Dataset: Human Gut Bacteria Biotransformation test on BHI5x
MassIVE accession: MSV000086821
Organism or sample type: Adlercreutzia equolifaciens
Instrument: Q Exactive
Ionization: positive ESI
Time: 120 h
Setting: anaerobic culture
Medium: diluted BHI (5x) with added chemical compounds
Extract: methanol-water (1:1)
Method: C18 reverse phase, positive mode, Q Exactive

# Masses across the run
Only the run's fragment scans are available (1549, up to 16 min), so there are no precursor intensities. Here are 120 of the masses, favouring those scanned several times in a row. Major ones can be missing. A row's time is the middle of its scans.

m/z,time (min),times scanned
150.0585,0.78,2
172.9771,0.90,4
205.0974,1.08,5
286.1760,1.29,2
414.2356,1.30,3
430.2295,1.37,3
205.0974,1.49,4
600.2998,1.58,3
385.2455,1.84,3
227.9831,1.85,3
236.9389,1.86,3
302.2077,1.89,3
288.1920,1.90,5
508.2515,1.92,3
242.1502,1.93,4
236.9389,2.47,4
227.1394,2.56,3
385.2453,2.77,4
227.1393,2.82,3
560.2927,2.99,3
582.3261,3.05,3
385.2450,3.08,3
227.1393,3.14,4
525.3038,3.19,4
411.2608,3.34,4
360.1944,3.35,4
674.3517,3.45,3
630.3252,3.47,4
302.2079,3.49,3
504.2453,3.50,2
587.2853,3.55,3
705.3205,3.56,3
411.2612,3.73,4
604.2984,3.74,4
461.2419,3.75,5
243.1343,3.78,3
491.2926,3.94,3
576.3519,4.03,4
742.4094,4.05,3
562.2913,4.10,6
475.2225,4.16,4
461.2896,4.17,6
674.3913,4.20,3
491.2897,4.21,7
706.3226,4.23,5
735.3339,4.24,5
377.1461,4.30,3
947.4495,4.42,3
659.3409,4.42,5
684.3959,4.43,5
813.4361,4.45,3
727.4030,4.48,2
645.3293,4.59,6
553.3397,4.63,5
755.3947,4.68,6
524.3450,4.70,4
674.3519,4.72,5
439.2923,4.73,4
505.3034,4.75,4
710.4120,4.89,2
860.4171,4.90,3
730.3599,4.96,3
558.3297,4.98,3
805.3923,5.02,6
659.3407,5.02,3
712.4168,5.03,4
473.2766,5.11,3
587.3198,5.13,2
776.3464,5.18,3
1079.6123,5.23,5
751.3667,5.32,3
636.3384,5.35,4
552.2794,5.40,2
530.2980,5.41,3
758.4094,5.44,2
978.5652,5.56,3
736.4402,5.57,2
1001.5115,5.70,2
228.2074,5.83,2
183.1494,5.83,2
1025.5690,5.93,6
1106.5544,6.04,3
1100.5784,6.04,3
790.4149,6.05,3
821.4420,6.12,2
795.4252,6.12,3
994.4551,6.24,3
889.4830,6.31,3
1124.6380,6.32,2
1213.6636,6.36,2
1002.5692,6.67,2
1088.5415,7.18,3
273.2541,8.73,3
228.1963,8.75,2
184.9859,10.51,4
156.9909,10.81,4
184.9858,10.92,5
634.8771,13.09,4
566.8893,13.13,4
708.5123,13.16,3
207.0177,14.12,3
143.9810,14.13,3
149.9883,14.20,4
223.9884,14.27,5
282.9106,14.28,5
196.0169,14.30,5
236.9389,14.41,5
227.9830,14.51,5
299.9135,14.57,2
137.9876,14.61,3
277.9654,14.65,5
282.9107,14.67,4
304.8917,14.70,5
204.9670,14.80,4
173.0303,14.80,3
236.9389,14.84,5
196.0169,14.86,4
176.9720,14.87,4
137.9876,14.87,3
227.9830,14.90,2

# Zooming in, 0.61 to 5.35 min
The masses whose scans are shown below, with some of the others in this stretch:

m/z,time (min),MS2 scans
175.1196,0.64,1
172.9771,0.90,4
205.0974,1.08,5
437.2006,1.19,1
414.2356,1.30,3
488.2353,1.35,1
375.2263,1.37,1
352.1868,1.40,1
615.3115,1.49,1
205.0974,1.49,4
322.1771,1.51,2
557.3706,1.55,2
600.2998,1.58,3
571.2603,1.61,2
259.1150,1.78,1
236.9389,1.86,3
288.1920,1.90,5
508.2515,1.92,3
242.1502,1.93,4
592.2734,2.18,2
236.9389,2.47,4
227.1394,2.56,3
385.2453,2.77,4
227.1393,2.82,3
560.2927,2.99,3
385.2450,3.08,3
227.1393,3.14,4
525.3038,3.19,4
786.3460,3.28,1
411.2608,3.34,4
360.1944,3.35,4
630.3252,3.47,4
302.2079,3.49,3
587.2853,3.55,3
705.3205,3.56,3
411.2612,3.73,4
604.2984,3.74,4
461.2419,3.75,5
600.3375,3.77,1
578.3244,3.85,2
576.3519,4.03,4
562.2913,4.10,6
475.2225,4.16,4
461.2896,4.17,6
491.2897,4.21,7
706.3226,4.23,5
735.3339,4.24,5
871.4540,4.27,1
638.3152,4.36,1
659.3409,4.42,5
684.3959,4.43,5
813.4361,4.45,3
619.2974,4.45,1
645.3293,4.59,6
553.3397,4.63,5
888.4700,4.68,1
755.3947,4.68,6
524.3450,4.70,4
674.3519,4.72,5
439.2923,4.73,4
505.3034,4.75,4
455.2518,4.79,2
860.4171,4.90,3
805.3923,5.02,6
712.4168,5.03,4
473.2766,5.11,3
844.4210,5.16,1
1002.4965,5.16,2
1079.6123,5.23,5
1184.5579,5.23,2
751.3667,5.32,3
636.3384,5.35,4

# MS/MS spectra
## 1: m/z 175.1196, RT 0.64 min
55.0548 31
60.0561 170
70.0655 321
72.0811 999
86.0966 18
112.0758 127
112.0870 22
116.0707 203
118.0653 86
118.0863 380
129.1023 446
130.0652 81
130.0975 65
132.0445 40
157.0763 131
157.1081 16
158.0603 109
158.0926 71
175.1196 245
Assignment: Likely Arginine, NC(N)=NCCCC(N)C(=O)O (C6H14N4O2, [M+H]+).
Peak formulas, by exact mass: m/z 175.1196 C6H15N4O2+ precursor | m/z 158.0926 C6H12N3O2+ | m/z 130.0975 C5H12N3O+ | m/z 118.0863 C5H12NO2+ (*CCCC(N)C(=O)O) | m/z 116.0707 C5H10NO2+ (*CCCC(N)C(=O)O) | m/z 72.0811 C4H10N+ | m/z 70.0655 C4H8N+
Chance of each structure for C6H14N4O2 [M+H]+: Arginine, NC(N)=NCCCC(N)C(=O)O: 0.80 | none of these: 0.20

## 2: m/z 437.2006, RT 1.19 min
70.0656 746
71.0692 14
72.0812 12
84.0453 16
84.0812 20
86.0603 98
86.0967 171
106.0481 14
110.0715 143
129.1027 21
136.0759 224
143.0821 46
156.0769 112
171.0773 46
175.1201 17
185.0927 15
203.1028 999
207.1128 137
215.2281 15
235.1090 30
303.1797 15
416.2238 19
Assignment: By mass alone: 156.0769 C6H10N3O2+, 136.0759 C8H10NO+, 110.0715 C5H8N3+, 86.0967 C5H12N+, 86.0603 C4H8NO+, 70.0656 C4H8N+. Often a marker: 136.0759 (tyrosine immonium), 86.0967 (leucine or isoleucine immonium), 70.0656 (proline immonium); isomers are possible.

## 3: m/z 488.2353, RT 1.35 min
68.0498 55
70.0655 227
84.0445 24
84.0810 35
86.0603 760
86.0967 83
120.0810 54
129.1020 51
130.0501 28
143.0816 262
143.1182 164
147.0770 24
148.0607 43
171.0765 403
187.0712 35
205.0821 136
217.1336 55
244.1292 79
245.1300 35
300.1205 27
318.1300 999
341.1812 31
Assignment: Tentatively CC(C)CC(NC(=O)CN)C(=O)N1CC(O)CC1C(=O)NCC(=O)NC(CCC(=O)O)C(=O)O or a related isomer (C20H33N5O9, [M+H]+).
Peak formulas, by exact mass: m/z 318.1300 C12H20N3O7+ | m/z 244.1292 C10H18N3O4+ | m/z 217.1336 C13H17N2O+ | m/z 205.0821 C7H13N2O5+ | m/z 171.0765 C7H11N2O3+ | m/z 148.0607 C5H10NO4+ | m/z 143.1182 C7H15N2O+ | m/z 143.0816 C6H11N2O2+ | m/z 129.1020 C6H13N2O+ | m/z 120.0810 C8H10N+ | m/z 86.0967 C5H12N+ | m/z 86.0603 C4H8NO+ | m/z 70.0655 C4H8N+ | m/z 68.0498 C4H6N+
Chance of each structure for C20H33N5O9 [M+H]+: CC(C)CC(NC(=O)CN)C(=O)N1CC(O)CC1C(=O)NCC(=O)NC(CCC(=O)O)C(=O)O: 0.41 | CCC(C)C(NC(=O)CN)C(=O)N1CC(O)CC1C(=O)NCC(=O)NC(CCC(=O)O)C(=O)O (in silico): 0.04 | none of these: 0.55

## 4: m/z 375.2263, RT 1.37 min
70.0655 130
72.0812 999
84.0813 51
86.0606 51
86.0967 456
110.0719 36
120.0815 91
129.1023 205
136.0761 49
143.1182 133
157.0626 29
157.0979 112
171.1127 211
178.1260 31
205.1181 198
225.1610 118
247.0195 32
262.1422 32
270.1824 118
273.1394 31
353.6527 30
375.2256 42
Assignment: By mass alone: 171.1127 C8H15N2O2+, 143.1182 C7H15N2O+, 129.1023 C6H13N2O+, 86.0967 C5H12N+, 86.0606 C4H8NO+, 84.0813 C5H10N+, 72.0812 C4H10N+, 70.0655 C4H8N+. Often a marker: 86.0967 (leucine or isoleucine immonium); isomers are possible.

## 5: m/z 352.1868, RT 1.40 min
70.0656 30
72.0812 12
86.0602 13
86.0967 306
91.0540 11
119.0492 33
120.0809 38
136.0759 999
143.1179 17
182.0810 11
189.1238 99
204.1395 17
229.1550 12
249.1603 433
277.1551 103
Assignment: Tentatively Tyr-Leu-Gly, CC(C)CC(NC(=O)C(N)Cc1ccc(O)cc1)C(=O)NCC(=O)O or a related isomer (C17H25N3O5, [M+H]+).
Peak formulas, by exact mass: m/z 277.1551 C15H21N2O3+ | m/z 249.1603 C14H21N2O2+ | m/z 189.1238 C8H17N2O3+ | m/z 136.0759 C8H10NO+ | m/z 86.0967 C5H12N+
Chance of each structure for C17H25N3O5 [M+H]+: Tyr-Leu-Gly, CC(C)CC(NC(=O)C(N)Cc1ccc(O)cc1)C(=O)NCC(=O)O: 0.40 | Tyr-Ile-Gly, CCC(C)C(NC(=O)C(N)Cc1ccc(O)cc1)C(=O)NCC(=O)O: 0.11 | none of these: 0.49

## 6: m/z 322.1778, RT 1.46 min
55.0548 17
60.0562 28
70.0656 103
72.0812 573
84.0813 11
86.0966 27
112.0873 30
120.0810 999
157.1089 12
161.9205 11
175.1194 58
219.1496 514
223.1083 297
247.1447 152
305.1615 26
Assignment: [M+H]+ of C16H23N3O4; probably Val-Phe-Gly, CC(C)C(N)C(=O)NC(Cc1ccccc1)C(=O)NCC(=O)O or a near isomer. Likely class: Polypeptides.
Peak formulas, by exact mass: m/z 247.1447 C14H19N2O2+ | m/z 223.1083 C11H15N2O3+ | m/z 219.1496 C13H19N2O+ | m/z 120.0810 C8H10N+ | m/z 72.0812 C4H10N+ | m/z 70.0656 C4H8N+

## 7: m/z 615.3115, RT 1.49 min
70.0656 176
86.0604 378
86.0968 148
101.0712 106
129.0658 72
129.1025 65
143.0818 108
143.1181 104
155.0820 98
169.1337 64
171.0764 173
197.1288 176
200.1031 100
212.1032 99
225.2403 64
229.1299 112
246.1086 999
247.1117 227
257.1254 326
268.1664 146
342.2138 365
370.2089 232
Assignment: Ion formula probably C25H43N8O10+.
Peak formulas, by exact mass: m/z 370.2089 C16H28N5O5+ | m/z 342.2138 C15H28N5O4+ | m/z 268.1664 C13H22N3O3+ | m/z 246.1086 C9H16N3O5+ | m/z 229.1299 C9H17N4O3+ | m/z 212.1032 C9H14N3O3+ | m/z 200.1031 C8H14N3O3+ | m/z 197.1288 C10H17N2O2+ | m/z 171.0764 C7H11N2O3+ | m/z 169.1337 C9H17N2O+ | m/z 155.0820 C7H11N2O2+ | m/z 143.1181 C7H15N2O+ | m/z 143.0818 C6H11N2O2+ | m/z 129.1025 C6H13N2O+ | m/z 129.0658 C5H9N2O2+ | m/z 101.0712 C4H9N2O+ | m/z 86.0968 C5H12N+ | m/z 86.0604 C4H8NO+ | m/z 70.0656 C4H8N+

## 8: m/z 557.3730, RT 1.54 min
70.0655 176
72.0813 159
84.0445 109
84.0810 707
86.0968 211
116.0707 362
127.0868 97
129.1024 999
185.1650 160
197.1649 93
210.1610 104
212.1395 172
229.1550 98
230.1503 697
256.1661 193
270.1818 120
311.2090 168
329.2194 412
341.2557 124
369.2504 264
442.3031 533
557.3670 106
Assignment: By mass alone: 129.1024 C6H13N2O+, 127.0868 C6H11N2O+, 116.0707 C5H10NO2+, 86.0968 C5H12N+, 84.0810 C5H10N+, 84.0445 C4H6NO+, 72.0813 C4H10N+, 70.0655 C4H8N+. Often a marker: 86.0968 (leucine or isoleucine immonium), 84.0810 (lysine or pipecolate immonium), 70.0655 (proline immonium); isomers are possible.

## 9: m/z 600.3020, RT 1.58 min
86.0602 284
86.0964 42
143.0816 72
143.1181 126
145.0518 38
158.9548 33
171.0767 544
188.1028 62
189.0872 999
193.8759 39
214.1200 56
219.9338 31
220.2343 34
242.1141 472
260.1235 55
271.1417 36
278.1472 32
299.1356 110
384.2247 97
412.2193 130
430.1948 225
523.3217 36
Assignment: C25H42N7O10+; most likely C25H41N7O10 as [M+H]+. No structure assigned.
Peak formulas, by exact mass: m/z 430.1948 C17H28N5O8+ | m/z 384.2247 C17H30N5O5+ | m/z 299.1356 C12H19N4O5+ | m/z 242.1141 C10H16N3O4+ | m/z 189.0872 C7H13N2O4+ | m/z 188.1028 C7H14N3O3+ | m/z 171.0767 C7H11N2O3+ | m/z 143.1181 C7H15N2O+ | m/z 143.0816 C6H11N2O2+ | m/z 86.0964 C5H12N+ | m/z 86.0602 C4H8NO+

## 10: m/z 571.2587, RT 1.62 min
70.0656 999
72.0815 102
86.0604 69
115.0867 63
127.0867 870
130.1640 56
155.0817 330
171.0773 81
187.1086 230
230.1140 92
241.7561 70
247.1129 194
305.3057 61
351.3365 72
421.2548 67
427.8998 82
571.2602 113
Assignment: By mass alone: 155.0817 C7H11N2O2+, 127.0867 C6H11N2O+, 115.0867 C5H11N2O+, 86.0604 C4H8NO+, 70.0656 C4H8N+. Often a marker: 70.0656 (proline immonium); isomers are possible.

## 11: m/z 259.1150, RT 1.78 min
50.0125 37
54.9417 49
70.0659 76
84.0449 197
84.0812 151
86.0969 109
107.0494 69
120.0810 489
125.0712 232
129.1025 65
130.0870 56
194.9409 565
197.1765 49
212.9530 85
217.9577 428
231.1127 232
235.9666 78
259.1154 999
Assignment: By mass alone: 129.1025 C6H13N2O+, 125.0712 C6H9N2O+, 120.0810 C8H10N+, 107.0494 C7H7O+, 84.0812 C5H10N+. Often a marker: 120.0810 (phenylalanine immonium), 84.0812 (lysine or pipecolate immonium); isomers are possible.

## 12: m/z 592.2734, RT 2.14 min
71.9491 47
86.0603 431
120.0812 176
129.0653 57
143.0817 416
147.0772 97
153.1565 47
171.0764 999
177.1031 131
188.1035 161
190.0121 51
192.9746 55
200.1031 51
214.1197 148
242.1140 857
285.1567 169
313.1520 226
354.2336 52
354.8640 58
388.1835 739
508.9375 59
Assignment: C26H38N7O9+; most likely C26H37N7O9 as [M+H]+. No structure assigned.
Peak formulas, by exact mass: m/z 388.1835 C15H26N5O7+ | m/z 313.1520 C13H21N4O5+ | m/z 285.1567 C12H21N4O4+ | m/z 242.1140 C10H16N3O4+ | m/z 214.1197 C9H16N3O3+ | m/z 200.1031 C8H14N3O3+ | m/z 188.1035 C7H14N3O3+ | m/z 177.1031 C10H13N2O+ | m/z 171.0764 C7H11N2O3+ | m/z 147.0772 C5H11N2O3+ | m/z 143.0817 C6H11N2O2+ | m/z 129.0653 C5H9N2O2+ | m/z 120.0812 C8H10N+ | m/z 86.0603 C4H8NO+
Chance of each structure for C26H37N7O9 [M+H]+: CC(NC(=O)CNC(=O)C1CC(O)CN1C(=O)C(Cc1ccccc1)NC(=O)CN)C(=O)NC(C)C(=O)NCC(=O)O (in silico): 0.15 | none of these: 0.85

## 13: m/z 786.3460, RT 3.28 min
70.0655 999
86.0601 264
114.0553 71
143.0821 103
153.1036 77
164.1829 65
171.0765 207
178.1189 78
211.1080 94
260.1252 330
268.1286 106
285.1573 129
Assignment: By mass alone: 171.0765 C7H11N2O3+, 143.0821 C6H11N2O2+, 114.0553 C5H8NO2+, 86.0601 C4H8NO+, 70.0655 C4H8N+. Often a marker: 70.0655 (proline immonium); isomers are possible.

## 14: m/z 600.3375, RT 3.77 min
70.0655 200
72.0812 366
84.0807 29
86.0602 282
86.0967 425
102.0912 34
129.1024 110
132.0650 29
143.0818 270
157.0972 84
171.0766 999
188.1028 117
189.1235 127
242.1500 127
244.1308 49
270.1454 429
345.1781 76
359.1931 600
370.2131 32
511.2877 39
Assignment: C26H46N7O9+; most likely C26H45N7O9 as [M+H]+. No structure assigned.
Peak formulas, by exact mass: m/z 359.1931 C15H27N4O6+ | m/z 345.1781 C14H25N4O6+ | m/z 270.1454 C12H20N3O4+ | m/z 244.1308 C11H14N7+ | m/z 242.1500 C11H20N3O3+ | m/z 189.1235 C8H17N2O3+ | m/z 188.1028 C7H14N3O3+ | m/z 171.0766 C7H11N2O3+ | m/z 157.0972 C7H13N2O2+ | m/z 143.0818 C6H11N2O2+ | m/z 129.1024 C6H13N2O+ | m/z 86.0967 C5H12N+ | m/z 86.0602 C4H8NO+ | m/z 72.0812 C4H10N+ | m/z 70.0655 C4H8N+

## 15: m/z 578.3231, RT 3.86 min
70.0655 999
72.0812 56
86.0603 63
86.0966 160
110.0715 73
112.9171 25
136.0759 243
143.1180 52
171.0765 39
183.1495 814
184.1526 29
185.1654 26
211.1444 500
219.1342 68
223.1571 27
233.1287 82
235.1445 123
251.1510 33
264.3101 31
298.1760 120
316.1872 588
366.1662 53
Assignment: By mass alone: 143.1180 C7H15N2O+, 136.0759 C8H10NO+, 110.0715 C5H8N3+, 86.0966 C5H12N+, 86.0603 C4H8NO+, 72.0812 C4H10N+, 70.0655 C4H8N+. Often a marker: 136.0759 (tyrosine immonium), 86.0966 (leucine or isoleucine immonium), 70.0655 (proline immonium); isomers are possible. Tentative formulas, best first: C33H44N3O6+, score 0.37.

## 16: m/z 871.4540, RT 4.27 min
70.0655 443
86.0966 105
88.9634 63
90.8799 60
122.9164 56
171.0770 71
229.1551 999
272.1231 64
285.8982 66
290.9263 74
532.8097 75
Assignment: By mass alone: 171.0770 C7H11N2O3+, 86.0966 C5H12N+, 70.0655 C4H8N+. Often a marker: 70.0655 (proline immonium); isomers are possible.

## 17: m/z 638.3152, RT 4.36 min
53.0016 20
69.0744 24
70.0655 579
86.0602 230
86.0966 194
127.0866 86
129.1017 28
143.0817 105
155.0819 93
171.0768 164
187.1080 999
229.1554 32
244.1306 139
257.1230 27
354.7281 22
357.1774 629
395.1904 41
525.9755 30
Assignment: C28H44N7O10+; most likely C28H43N7O10 as [M+H]+. No structure assigned.
Peak formulas, by exact mass: m/z 357.1774 C15H25N4O6+ | m/z 244.1306 C11H14N7+ | m/z 187.1080 C8H15N2O3+ | m/z 171.0768 C7H11N2O3+ | m/z 155.0819 C7H11N2O2+ | m/z 143.0817 C6H11N2O2+ | m/z 127.0866 C6H11N2O+ | m/z 86.0966 C5H12N+ | m/z 86.0602 C4H8NO+ | m/z 70.0655 C4H8N+

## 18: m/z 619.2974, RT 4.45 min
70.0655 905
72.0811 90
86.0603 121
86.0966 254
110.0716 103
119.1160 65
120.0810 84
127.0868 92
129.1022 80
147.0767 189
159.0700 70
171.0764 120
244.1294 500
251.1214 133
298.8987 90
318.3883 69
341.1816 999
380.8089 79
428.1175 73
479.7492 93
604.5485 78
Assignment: By mass alone: 171.0764 C7H11N2O3+, 147.0767 C5H11N2O3+, 129.1022 C6H13N2O+, 127.0868 C6H11N2O+, 120.0810 C8H10N+, 110.0716 C5H8N3+, 86.0966 C5H12N+, 86.0603 C4H8NO+, 72.0811 C4H10N+, 70.0655 C4H8N+. Often a marker: 86.0966 (leucine or isoleucine immonium), 70.0655 (proline immonium); isomers are possible.

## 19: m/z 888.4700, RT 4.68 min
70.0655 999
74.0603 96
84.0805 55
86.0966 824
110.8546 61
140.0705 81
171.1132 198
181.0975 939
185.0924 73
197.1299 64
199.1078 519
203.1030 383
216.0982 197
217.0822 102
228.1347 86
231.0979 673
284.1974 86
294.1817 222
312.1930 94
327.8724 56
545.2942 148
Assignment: C38H66N9O15+; most likely C38H65N9O15 as [M+H]+. No structure assigned. Likely class: Polypeptides.
Peak formulas, by exact mass: m/z 545.2942 C23H41N6O9+ | m/z 294.1817 C15H24N3O3+ | m/z 284.1974 C14H26N3O3+ | m/z 231.0979 C9H15N2O5+ | m/z 228.1347 C10H18N3O3+ | m/z 217.0822 C8H13N2O5+ | m/z 216.0982 C8H14N3O4+ | m/z 203.1030 C8H15N2O4+ | m/z 199.1078 C9H15N2O3+ | m/z 185.0924 C8H13N2O3+ | m/z 181.0975 C9H13N2O2+ | m/z 171.1132 C8H15N2O2+ | m/z 140.0705 C7H10NO2+ | m/z 86.0966 C5H12N+ | m/z 84.0805 C5H10N+ | m/z 74.0603 C3H8NO+ | m/z 70.0655 C4H8N+

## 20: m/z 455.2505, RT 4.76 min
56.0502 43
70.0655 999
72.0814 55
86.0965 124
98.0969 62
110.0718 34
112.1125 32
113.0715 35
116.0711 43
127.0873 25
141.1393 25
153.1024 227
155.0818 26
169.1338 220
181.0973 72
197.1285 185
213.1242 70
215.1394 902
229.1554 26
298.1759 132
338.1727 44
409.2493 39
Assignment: C21H35N4O7+; most likely C21H34N4O7 as [M+H]+. No structure assigned.
Peak formulas, by exact mass: m/z 298.1759 C14H24N3O4+ | m/z 215.1394 C10H19N2O3+ | m/z 213.1242 C10H17N2O3+ | m/z 197.1285 C10H17N2O2+ | m/z 181.0973 C9H13N2O2+ | m/z 169.1338 C9H17N2O+ | m/z 153.1024 C8H13N2O+ | m/z 116.0711 C5H10NO2+ | m/z 98.0969 C6H12N+ | m/z 86.0965 C5H12N+ | m/z 72.0814 C4H10N+ | m/z 70.0655 C4H8N+ | m/z 56.0502 C3H6N+

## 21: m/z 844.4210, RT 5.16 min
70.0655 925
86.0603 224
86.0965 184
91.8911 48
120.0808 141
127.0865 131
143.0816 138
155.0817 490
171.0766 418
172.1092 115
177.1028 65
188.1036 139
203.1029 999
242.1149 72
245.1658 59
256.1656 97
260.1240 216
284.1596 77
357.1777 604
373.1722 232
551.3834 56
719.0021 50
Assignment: Ion formula probably C39H58N9O12+.
Peak formulas, by exact mass: m/z 373.1722 C15H25N4O7+ | m/z 260.1240 C10H18N3O5+ | m/z 256.1656 C12H22N3O3+ | m/z 245.1658 C15H21N2O+ | m/z 242.1149 C11H12N7+ | m/z 203.1029 C8H15N2O4+ | m/z 188.1036 C7H14N3O3+ | m/z 177.1028 C10H13N2O+ | m/z 172.1092 C7H14N3O2+ | m/z 171.0766 C7H11N2O3+ | m/z 155.0817 C7H11N2O2+ | m/z 143.0816 C6H11N2O2+ | m/z 127.0865 C6H11N2O+ | m/z 120.0808 C8H10N+ | m/z 86.0965 C5H12N+ | m/z 86.0603 C4H8NO+ | m/z 70.0655 C4H8N+

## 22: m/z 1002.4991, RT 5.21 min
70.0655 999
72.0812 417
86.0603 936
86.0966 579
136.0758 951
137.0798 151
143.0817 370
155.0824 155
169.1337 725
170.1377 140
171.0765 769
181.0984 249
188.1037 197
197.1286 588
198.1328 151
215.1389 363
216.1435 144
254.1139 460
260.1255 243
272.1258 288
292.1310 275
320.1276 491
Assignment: By mass alone: 171.0765 C7H11N2O3+, 169.1337 C9H17N2O+, 143.0817 C6H11N2O2+, 136.0758 C8H10NO+, 86.0966 C5H12N+, 86.0603 C4H8NO+, 72.0812 C4H10N+, 70.0655 C4H8N+. Often a marker: 136.0758 (tyrosine immonium), 86.0966 (leucine or isoleucine immonium), 70.0655 (proline immonium); isomers are possible.

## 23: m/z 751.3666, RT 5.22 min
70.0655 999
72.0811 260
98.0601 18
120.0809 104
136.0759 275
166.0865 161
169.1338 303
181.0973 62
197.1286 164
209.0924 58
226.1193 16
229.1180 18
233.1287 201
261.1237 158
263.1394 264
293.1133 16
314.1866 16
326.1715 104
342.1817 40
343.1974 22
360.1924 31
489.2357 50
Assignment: Tentatively CC(C)C(NC(=O)C1CCCN1C(=O)C(N)Cc1ccc(O)cc1)C(=O)NC(CCC(=O)O)C(=O)N1CCCC1C(=O)NC(Cc1ccccc1)C(=O)O or a related isomer (C38H50N6O10, [M+H]+).
Peak formulas, by exact mass: m/z 489.2357 C24H33N4O7+ | m/z 342.1817 C19H24N3O3+ | m/z 326.1715 C15H24N3O5+ | m/z 263.1394 C14H19N2O3+ | m/z 261.1237 C14H17N2O3+ | m/z 233.1287 C13H17N2O2+ | m/z 209.0924 C10H13N2O3+ | m/z 197.1286 C10H17N2O2+ | m/z 181.0973 C9H13N2O2+ | m/z 169.1338 C9H17N2O+ | m/z 166.0865 C9H12NO2+ | m/z 136.0759 C8H10NO+ | m/z 120.0809 C8H10N+ | m/z 72.0811 C4H10N+ | m/z 70.0655 C4H8N+

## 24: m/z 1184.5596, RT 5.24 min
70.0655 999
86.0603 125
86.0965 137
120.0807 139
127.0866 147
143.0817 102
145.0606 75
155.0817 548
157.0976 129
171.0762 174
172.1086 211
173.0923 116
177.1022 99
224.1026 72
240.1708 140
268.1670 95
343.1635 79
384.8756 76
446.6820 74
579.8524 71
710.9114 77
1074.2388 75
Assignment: By mass alone: 173.0923 C7H13N2O3+, 172.1086 C7H14N3O2+, 171.0762 C7H11N2O3+, 157.0976 C7H13N2O2+, 155.0817 C7H11N2O2+, 145.0606 C5H9N2O3+, 143.0817 C6H11N2O2+, 127.0866 C6H11N2O+, 120.0807 C8H10N+, 86.0965 C5H12N+, 86.0603 C4H8NO+, 70.0655 C4H8N+. Often a marker: 70.0655 (proline immonium); isomers are possible.

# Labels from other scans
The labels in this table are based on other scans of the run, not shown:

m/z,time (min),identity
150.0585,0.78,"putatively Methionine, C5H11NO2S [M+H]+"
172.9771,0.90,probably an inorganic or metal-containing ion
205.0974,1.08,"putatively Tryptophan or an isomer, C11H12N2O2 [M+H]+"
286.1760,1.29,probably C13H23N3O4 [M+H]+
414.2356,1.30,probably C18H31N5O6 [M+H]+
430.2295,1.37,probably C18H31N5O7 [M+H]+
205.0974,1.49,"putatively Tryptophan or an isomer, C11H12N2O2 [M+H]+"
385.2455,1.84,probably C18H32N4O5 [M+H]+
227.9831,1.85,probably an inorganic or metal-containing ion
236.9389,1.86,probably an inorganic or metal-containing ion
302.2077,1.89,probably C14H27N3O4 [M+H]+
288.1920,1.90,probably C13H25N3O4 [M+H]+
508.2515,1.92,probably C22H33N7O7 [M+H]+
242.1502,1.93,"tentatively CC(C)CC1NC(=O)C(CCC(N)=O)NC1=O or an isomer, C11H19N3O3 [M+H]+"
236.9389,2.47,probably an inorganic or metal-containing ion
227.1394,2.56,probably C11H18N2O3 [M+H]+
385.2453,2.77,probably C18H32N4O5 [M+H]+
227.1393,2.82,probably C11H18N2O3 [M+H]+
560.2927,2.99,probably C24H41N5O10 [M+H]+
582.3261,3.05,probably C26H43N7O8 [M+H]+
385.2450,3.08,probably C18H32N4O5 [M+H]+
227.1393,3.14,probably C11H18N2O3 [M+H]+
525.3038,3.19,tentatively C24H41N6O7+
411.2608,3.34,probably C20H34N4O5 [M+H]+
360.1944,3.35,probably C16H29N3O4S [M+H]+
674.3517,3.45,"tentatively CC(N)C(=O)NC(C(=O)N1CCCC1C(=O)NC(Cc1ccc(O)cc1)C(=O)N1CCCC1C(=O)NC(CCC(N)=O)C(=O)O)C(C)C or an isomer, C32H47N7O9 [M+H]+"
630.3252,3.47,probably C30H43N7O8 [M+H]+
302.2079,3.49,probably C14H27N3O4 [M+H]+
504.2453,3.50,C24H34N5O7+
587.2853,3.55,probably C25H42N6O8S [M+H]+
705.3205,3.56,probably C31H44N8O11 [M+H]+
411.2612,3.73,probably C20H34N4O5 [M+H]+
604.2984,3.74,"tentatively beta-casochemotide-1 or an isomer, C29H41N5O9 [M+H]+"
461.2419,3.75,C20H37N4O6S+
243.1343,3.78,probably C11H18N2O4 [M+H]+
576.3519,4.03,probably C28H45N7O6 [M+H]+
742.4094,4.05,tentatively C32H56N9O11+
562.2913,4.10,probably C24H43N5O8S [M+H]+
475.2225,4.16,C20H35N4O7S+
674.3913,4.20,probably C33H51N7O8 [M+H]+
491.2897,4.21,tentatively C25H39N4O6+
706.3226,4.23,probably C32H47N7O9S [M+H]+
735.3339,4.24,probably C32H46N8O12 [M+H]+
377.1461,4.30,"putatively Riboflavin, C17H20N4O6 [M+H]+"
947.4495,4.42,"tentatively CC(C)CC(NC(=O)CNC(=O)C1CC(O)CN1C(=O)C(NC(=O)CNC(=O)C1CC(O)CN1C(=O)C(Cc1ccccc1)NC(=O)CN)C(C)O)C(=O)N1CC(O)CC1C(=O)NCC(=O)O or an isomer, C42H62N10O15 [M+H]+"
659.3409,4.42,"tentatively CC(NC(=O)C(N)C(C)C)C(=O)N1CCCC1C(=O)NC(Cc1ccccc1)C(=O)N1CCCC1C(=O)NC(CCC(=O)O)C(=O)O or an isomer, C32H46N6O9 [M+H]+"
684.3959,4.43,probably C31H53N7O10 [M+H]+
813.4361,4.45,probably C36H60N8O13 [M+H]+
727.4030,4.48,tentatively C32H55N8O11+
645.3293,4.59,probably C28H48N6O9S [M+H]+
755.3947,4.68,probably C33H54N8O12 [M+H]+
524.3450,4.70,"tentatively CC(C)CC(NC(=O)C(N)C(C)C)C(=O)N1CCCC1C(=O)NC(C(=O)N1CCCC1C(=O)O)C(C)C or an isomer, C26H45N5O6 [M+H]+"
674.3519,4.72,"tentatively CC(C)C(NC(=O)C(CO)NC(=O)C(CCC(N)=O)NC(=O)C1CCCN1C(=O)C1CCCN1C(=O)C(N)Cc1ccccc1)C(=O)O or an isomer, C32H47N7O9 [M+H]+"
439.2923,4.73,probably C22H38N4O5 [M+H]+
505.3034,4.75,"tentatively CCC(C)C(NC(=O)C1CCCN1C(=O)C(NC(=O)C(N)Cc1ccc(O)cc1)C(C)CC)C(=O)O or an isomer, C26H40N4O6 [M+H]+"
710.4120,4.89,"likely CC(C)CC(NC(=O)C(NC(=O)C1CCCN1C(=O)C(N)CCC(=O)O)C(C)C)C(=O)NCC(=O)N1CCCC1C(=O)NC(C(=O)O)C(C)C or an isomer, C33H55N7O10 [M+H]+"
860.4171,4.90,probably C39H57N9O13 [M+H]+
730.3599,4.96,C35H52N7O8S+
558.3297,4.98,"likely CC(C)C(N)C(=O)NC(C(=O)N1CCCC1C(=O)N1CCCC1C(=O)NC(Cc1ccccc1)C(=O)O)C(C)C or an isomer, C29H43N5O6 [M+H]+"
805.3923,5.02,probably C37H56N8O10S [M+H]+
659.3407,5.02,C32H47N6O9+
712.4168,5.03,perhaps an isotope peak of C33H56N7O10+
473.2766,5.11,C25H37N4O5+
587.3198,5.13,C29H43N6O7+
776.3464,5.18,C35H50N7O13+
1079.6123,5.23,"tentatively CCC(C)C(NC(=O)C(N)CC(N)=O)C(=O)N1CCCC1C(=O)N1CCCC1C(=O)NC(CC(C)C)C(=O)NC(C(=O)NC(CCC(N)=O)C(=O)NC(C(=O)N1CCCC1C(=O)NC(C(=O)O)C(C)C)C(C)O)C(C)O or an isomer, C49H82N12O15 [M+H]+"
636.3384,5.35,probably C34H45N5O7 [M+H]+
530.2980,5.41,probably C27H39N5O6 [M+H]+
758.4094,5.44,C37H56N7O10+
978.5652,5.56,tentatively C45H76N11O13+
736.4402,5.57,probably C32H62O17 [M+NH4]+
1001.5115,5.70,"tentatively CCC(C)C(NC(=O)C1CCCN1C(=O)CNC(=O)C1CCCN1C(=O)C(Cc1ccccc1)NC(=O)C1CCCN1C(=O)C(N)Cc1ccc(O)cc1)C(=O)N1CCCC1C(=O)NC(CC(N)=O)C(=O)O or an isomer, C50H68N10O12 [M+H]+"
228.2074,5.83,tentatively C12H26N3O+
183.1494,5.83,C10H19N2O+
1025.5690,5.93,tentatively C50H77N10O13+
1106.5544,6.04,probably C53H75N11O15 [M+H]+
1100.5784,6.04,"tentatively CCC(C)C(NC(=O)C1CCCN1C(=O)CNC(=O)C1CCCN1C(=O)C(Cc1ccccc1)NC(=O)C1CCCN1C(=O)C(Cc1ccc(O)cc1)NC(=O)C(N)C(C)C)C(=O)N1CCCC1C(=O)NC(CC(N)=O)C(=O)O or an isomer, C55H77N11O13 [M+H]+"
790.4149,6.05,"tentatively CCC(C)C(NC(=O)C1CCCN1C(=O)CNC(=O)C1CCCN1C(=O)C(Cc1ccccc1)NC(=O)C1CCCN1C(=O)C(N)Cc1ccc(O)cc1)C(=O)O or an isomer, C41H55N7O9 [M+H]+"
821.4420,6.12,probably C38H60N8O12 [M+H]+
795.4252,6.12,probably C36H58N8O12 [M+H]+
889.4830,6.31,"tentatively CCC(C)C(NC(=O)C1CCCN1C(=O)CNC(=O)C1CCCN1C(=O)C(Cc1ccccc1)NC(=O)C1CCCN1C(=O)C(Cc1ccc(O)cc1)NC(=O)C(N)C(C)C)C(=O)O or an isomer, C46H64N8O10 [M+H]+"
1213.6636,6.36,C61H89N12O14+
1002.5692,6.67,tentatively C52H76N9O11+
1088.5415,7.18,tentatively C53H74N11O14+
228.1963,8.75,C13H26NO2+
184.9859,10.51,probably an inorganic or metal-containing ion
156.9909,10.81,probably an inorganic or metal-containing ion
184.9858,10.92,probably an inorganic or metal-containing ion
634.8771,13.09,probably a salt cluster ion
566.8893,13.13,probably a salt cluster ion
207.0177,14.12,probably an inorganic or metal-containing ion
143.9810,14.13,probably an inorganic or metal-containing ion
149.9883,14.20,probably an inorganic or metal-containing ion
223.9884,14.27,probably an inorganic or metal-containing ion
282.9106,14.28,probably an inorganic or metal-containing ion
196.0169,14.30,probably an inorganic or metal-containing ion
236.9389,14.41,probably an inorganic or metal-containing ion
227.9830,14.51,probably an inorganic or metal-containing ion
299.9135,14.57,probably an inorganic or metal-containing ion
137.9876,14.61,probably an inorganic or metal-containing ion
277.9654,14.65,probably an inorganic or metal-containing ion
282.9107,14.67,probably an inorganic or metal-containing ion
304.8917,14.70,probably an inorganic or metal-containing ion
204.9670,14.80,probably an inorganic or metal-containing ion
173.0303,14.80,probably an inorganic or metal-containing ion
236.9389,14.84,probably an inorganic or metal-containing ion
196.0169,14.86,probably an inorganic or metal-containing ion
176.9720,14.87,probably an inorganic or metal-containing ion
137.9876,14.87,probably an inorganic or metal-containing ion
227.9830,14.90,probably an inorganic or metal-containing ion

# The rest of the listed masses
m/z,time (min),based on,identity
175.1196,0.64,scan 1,"likely Arginine, C6H14N4O2 [M+H]+"
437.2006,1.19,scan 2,no label
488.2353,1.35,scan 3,"tentatively CC(C)CC(NC(=O)CN)C(=O)N1CC(O)CC1C(=O)NCC(=O)NC(CCC(=O)O)C(=O)O or an isomer, C20H33N5O9 [M+H]+"
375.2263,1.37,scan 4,no label
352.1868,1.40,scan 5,"tentatively Tyr-Leu-Gly or an isomer, C17H25N3O5 [M+H]+"
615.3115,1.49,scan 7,tentatively C25H43N8O10+
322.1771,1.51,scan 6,"likely Val-Phe-Gly or an isomer, C16H23N3O4 [M+H]+"
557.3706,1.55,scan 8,no label
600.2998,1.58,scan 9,probably C25H41N7O10 [M+H]+
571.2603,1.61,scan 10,no label
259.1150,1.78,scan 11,no label
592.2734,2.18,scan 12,probably C26H37N7O9 [M+H]+
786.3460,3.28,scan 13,no label
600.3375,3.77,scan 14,probably C26H45N7O9 [M+H]+
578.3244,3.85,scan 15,no label
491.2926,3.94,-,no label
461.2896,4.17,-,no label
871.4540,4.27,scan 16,no label
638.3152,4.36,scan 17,probably C28H43N7O10 [M+H]+
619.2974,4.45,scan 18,no label
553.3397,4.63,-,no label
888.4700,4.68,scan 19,probably C38H65N9O15 [M+H]+
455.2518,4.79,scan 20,probably C21H34N4O7 [M+H]+
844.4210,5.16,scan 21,tentatively C39H58N9O12+
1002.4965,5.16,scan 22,no label
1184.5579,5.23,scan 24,no label
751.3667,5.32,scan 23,"tentatively CC(C)C(NC(=O)C1CCCN1C(=O)C(N)Cc1ccc(O)cc1)C(=O)NC(CCC(=O)O)C(=O)N1CCCC1C(=O)NC(Cc1ccccc1)C(=O)O or an isomer, C38H50N6O10 [M+H]+"
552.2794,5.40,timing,probably [M+Na]+ of the molecule that gives 530.2980 (C27H39N5O6)
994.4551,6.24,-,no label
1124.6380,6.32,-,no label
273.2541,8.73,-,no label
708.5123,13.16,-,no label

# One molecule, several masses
- At 5.41 min, 2 masses probably come from one molecule, C27H39N5O6: 530.2980 [M+H]+ and 552.2794 [M+Na]+.